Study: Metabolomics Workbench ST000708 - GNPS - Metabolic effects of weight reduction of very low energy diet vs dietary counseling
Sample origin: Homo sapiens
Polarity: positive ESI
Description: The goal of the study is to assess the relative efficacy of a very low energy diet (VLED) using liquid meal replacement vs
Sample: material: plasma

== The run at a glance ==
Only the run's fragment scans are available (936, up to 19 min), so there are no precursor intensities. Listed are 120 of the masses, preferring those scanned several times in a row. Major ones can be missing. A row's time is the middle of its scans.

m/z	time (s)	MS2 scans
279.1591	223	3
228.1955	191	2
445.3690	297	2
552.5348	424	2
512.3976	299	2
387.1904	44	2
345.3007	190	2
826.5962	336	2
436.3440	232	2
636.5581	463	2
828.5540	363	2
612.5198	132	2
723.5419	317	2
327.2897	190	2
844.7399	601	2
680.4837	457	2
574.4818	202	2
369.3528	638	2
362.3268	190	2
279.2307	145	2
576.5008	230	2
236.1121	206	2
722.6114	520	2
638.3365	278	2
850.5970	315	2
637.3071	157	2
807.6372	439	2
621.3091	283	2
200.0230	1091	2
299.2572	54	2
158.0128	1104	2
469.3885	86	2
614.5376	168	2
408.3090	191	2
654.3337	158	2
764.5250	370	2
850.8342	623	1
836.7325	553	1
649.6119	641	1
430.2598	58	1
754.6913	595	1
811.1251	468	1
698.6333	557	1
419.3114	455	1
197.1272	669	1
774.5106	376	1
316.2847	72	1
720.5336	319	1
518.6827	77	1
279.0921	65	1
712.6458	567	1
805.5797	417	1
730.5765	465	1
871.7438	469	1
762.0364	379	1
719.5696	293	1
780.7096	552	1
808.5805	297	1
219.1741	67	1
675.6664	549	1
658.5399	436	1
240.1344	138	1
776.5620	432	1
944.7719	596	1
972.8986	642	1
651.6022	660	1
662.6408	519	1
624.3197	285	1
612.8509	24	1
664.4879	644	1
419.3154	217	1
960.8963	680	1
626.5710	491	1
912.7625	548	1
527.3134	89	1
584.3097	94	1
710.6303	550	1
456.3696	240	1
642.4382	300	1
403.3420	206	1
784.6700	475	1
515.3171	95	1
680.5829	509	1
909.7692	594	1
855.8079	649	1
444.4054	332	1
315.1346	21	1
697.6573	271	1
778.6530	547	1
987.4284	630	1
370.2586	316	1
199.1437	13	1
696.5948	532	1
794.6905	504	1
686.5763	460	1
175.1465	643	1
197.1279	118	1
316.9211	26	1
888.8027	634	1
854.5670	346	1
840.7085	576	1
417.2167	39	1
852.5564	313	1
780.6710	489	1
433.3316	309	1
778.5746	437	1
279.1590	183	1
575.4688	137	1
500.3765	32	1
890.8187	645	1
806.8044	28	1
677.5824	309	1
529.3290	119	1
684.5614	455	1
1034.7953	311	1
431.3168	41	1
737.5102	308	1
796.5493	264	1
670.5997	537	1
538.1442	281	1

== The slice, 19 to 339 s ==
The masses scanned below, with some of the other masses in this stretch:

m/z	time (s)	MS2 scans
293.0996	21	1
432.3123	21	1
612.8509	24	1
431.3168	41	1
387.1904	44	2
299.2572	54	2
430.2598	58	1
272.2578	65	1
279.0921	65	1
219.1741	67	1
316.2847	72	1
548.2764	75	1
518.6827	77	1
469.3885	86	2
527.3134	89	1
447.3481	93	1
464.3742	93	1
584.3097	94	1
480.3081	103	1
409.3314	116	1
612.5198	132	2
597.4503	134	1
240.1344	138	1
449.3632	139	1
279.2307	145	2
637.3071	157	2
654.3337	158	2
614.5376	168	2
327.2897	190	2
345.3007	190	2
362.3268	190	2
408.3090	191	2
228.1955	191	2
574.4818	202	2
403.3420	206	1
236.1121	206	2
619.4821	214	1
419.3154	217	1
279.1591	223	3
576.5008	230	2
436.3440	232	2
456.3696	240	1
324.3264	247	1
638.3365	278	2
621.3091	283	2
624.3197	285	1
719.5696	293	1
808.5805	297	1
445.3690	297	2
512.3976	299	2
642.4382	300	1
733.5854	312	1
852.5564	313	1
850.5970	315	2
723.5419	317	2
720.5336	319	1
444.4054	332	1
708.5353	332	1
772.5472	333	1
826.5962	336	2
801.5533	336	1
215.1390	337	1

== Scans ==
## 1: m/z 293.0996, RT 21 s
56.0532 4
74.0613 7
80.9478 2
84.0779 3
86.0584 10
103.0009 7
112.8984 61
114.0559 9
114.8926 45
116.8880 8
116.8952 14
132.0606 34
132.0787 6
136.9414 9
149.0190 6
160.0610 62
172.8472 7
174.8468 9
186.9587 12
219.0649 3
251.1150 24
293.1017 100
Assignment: Likely inorganic or metal-containing ion. A better scan would help confirm this. Estimated probability 0.74.

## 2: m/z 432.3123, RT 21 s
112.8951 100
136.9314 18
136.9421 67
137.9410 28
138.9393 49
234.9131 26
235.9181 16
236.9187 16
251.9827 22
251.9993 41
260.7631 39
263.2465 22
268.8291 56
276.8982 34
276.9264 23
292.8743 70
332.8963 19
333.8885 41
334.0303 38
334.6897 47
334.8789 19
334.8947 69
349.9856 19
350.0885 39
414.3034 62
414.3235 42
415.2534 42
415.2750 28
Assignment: Ion formula probably C26H42NO4+. Some main peaks are unassigned, so the spectrum may be mixed.

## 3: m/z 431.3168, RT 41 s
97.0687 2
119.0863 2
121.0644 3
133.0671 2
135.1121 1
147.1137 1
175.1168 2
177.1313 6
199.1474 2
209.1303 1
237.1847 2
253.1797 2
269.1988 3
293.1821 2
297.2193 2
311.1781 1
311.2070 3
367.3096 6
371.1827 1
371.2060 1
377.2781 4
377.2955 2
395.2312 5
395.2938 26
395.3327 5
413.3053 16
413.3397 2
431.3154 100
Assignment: Composition C27H43O4+; not identified further. Estimated probability 0.99.
Peaks:
- 431.3154 precursor
- 413.3053 C27H41O3+
- 395.2938 C27H39O2+
- 253.1797 C15H25O3+
- 237.1847 C15H25O2+
- 199.1474 C15H19+
- 121.0644 C8H9O+
- 119.0863 C9H11+

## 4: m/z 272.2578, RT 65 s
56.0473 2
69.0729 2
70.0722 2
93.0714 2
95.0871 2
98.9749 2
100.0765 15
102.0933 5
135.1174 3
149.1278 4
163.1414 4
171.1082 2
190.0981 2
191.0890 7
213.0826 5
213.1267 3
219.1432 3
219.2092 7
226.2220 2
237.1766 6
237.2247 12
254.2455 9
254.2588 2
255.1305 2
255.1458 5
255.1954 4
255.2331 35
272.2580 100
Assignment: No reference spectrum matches. No formula scored well. Neutral losses: H2O to 254.2455.

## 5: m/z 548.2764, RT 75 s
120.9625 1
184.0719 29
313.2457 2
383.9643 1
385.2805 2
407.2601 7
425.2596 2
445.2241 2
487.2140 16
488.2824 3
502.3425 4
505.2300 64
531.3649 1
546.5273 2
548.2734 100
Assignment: Composition C27H44NNaO7P+; not identified further. Estimated probability 0.96. Class: Glycerophospholipids. Another ion of the same compound would help confirm this.
Peaks:
- 548.2734 precursor
- 505.2300 C25H39NaO7P+
- 407.2601 C23H38NO3P+•

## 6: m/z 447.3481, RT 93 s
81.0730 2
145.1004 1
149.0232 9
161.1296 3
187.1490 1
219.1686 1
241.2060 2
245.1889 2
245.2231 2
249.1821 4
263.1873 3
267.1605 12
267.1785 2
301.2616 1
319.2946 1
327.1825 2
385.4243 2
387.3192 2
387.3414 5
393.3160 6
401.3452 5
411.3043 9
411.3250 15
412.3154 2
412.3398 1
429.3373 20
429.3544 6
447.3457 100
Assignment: Composition C28H47O4+; not identified further. Estimated probability 0.97. Class: Steroids and steroid derivatives.
Possible structures for C28H46O4 [M+H]+ (probability):
- Ganocalidophin C, CC(CCC(C)C(C)(C)O)C1CCC2(O)C3=CC(=O)C4CC(O)CCC4(C)C3CCC12C 0.16
- 3,5,9-Trihydroxyergost-7-en-6-one, CC(C)C(C)CCC(C)C1CCC2C3=CC(=O)C4(O)CC(O)CCC4(C)C3(O)CCC21C 0.06
- CC(C)C(CO)CCC(C)C1CCC2C3=CC(O)C4CC(O)CCC4(C)C3C(=O)CC21C 0.03
- other 0.75
Peaks:
- 447.3457 precursor
- 429.3373 C28H45O3+
- 411.3250 C28H43O2+
- 393.3160 C28H41O+
- 245.1889 C17H25O+
- 149.0232 C8H5O3+
- 145.1004 C11H13+

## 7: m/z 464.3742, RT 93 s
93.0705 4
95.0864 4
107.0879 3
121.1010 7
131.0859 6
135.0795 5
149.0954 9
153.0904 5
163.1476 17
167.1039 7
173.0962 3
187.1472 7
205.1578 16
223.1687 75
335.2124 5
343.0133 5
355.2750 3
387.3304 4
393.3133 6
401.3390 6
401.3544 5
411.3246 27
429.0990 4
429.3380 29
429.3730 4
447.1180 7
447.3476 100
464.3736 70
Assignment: Ion formula probably C28H50NO4+. Estimated probability 0.81.
Peaks:
- 464.3736 precursor
- 447.3476 C28H47O4+
- 429.3380 C28H45O3+
- 411.3246 C28H43O2+
- 393.3133 C28H41O+
- 223.1687 C14H23O2+
- 205.1578 C14H21O+
- 187.1472 C14H19+
- 163.1476 C12H19+
- 153.0904 C9H13O2+
- 149.0954 C10H13O+
- 135.0795 C9H11O+
- 131.0859 C10H11+
- 121.1010 C9H13+

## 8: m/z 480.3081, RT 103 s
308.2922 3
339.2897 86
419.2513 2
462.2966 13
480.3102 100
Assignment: Level 3: LPE 18:1 | C23H46NO7P | [M+H]+.
Peaks:
- 480.3102 precursor
- 462.2966 C23H45NO6P+
- 339.2897 C21H39O3+

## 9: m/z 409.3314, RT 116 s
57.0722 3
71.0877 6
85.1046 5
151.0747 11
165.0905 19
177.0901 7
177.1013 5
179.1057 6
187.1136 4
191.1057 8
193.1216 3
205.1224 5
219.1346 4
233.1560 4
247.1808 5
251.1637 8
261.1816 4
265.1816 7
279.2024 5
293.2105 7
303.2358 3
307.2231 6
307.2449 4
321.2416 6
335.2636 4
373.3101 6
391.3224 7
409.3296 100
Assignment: Ion formula probably C25H45O4+. Estimated probability 0.77.
Peaks:
- 409.3296 precursor
- 391.3224 C25H43O3+
- 373.3101 C25H41O2+
- 321.2416 C20H33O3+
- 293.2105 C18H29O3+
- 251.1637 C15H23O3+
- 205.1224 C13H17O2+
- 193.1216 C12H17O2+
- 191.1057 C12H15O2+
- 179.1057 C11H15O2+
- 177.0901 C11H13O2+
- 165.0905 C10H13O2+
- 151.0747 C9H11O2+

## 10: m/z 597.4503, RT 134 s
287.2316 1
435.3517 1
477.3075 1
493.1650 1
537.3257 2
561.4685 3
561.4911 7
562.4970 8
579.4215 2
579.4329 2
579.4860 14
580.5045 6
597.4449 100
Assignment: Ion formula probably C36H62NaO5+. Another ion of the same compound would help confirm this.

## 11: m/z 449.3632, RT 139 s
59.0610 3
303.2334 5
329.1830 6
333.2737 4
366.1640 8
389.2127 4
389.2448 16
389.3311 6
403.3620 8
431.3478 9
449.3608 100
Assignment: Ion formula probably C26H50NaO4+. Another ion of the same compound would help confirm this.

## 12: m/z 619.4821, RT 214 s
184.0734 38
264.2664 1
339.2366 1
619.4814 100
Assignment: Level 3: SM 28:1;O2 | C33H67N2O6P | [M+H]+.
Peaks:
- 619.4814 precursor
- 184.0734 C5H15NO4P+

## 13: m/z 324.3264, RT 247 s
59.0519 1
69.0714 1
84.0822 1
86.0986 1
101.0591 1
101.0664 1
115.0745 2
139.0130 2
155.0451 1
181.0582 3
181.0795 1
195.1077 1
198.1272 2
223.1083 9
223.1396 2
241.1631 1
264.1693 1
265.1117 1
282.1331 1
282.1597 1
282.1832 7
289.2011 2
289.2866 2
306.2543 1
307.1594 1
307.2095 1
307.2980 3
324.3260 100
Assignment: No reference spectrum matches. No formula scored well. Neutral losses: NH3 to 307.2980.

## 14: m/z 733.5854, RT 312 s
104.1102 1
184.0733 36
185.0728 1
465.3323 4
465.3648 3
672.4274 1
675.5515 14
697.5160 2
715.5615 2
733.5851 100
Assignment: C40H82N2O7P+; most likely C40H81N2O7P as [M+H]+. No structure assigned. Estimated probability 0.72.
Peaks:
- 733.5851 precursor
- 465.3323 C24H50O6P+
- 184.0733 C5H15NO4P+

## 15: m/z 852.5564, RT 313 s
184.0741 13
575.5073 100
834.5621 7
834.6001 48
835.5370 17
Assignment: Precursor ion composition C43H83NO13P+; no structure assigned.
Peaks:
- 575.5073 C40H65NO+•
- 184.0741 C5H15NO4P+

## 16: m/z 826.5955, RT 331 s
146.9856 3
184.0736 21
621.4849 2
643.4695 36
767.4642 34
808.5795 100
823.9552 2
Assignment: Ion formula probably C46H85NO9P+. A better scan would help confirm this.

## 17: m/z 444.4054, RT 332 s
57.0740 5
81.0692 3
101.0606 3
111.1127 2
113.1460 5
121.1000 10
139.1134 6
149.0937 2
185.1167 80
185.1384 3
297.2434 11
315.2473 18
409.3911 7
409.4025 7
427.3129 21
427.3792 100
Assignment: Ion formula probably C26H54NO4+. Another ion of the same compound would help confirm this. Estimated probability 0.87.
Peaks:
- 427.3792 C26H51O4+
- 185.1167 C10H17O3+

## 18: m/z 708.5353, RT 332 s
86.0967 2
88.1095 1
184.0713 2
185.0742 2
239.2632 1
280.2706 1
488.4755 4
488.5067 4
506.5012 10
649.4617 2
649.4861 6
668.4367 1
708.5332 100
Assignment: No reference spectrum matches. No formula scored well. Neutral losses: C3H9N to 649.4617. Small ions: 86.0967 C5H12N+.

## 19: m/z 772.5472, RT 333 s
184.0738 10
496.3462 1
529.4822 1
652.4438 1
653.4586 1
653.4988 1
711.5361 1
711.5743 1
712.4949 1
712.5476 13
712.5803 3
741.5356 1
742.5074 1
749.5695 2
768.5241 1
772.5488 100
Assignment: Ion formula probably C42H79NO9P+. A better scan would help confirm this.

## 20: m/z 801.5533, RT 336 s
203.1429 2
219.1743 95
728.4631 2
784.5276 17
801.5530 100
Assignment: Tentatively Irganox 3114, CC(C)(C)c1cc(Cn2c(=O)n(Cc3cc(C(C)(C)C)c(O)c(C(C)(C)C)c3)c(=O)n(Cc3cc(C(C)(C)C)c(O)c(C(C)(C)C)c3)c2=O)cc(C(C)(C)C)c1O (C48H69N3O6, [M+NH4]+). Estimated probability 0.65. Class: Benzene and substituted derivatives.
Possible structures for C48H69N3O6 [M+NH4]+ (probability):
- Irganox 3114, CC(C)(C)c1cc(Cn2c(=O)n(Cc3cc(C(C)(C)C)c(O)c(C(C)(C)C)c3)c(=O)n(Cc3cc(C(C)(C)C)c(O)c(C(C)(C)C)c3)c2=O)cc(C(C)(C)C)c1O 0.65
- other 0.35
Peaks:
- 801.5530 precursor
- 784.5276 C48H70N3O6+
- 219.1743 C15H23O+

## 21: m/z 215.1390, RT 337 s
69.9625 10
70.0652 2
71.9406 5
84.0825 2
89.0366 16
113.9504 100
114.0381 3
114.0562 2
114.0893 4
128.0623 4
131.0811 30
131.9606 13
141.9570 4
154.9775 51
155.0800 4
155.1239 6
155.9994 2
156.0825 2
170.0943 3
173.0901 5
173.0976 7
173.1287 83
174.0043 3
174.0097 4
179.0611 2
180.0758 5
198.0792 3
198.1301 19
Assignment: Ion formula probably C10H19N2O3+. Another ion of the same compound would help confirm this. Some main peaks are unassigned, so the spectrum may be mixed.

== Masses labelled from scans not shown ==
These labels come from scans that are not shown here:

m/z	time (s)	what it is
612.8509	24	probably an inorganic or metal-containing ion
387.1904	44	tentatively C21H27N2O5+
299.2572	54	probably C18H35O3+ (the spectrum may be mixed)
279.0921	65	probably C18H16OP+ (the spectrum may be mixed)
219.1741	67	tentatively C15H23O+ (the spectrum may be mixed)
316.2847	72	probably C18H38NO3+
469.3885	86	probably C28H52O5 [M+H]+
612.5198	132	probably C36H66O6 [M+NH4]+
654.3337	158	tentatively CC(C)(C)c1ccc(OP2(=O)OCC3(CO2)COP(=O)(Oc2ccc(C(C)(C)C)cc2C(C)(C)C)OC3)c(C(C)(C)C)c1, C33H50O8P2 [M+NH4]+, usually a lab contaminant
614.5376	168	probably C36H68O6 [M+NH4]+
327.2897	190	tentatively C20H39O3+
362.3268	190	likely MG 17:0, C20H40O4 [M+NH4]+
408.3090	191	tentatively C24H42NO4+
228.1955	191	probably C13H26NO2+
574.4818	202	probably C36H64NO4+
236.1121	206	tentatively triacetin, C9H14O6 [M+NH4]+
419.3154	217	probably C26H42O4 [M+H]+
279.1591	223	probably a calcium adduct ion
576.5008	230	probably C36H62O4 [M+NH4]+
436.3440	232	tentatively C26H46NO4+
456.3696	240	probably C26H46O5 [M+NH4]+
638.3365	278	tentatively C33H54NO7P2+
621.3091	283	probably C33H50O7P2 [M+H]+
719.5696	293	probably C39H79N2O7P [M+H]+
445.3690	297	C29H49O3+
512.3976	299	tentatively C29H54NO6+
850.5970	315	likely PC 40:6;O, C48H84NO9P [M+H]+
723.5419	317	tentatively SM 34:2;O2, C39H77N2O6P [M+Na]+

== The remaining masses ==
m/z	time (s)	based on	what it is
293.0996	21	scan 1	probably an inorganic or metal-containing ion
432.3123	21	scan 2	tentatively C26H42NO4+ (the spectrum may be mixed)
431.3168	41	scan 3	C27H43O4+
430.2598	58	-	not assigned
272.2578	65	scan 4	not assigned
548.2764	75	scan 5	probably C27H44NNaO7P+
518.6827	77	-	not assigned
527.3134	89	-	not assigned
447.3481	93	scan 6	C28H47O4+
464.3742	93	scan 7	tentatively C28H50NO4+
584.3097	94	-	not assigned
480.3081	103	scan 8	LPE 18:1, C23H46NO7P [M+H]+
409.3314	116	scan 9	tentatively C25H45O4+
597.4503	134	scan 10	tentatively C36H62NaO5+
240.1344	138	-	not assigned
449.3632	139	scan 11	tentatively C26H50NaO4+
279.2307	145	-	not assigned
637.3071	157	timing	probably [M+H]+ of the molecule that gives 654.3337 (C33H50O8P2), usually a lab contaminant
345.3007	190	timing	probably [M+H]+ of the molecule that gives 362.3268 (likely MG 17:0)
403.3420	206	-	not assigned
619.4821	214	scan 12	SM 28:1;O2, C33H67N2O6P [M+H]+
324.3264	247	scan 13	not assigned
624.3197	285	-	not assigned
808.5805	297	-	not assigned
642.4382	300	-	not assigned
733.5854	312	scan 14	probably C40H81N2O7P [M+H]+
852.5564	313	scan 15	C43H83NO13P+
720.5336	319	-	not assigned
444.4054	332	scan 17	tentatively C26H54NO4+
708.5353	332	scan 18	not assigned
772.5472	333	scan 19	tentatively C42H79NO9P+
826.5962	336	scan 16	tentatively C46H85NO9P+
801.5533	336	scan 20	tentatively Irganox 3114, C48H69N3O6 [M+NH4]+, usually a lab contaminant
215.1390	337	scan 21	tentatively C10H19N2O3+ (the spectrum may be mixed)

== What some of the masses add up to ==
- At 158 s, 2 masses probably come from one molecule, tentatively CC(C)(C)c1ccc(OP2(=O)OCC3(CO2)COP(=O)(Oc2ccc(C(C)(C)C)cc2C(C)(C)C)OC3)c(C(C)(C)C)c1 (C33H50O8P2), usually a lab contaminant: 654.3337 [M+NH4]+ and 637.3071 [M+H]+.
- At 190 s, 2 masses probably come from one molecule, likely MG 17:0 (C20H40O4): 362.3268 [M+NH4]+ and 345.3007 [M+H]+.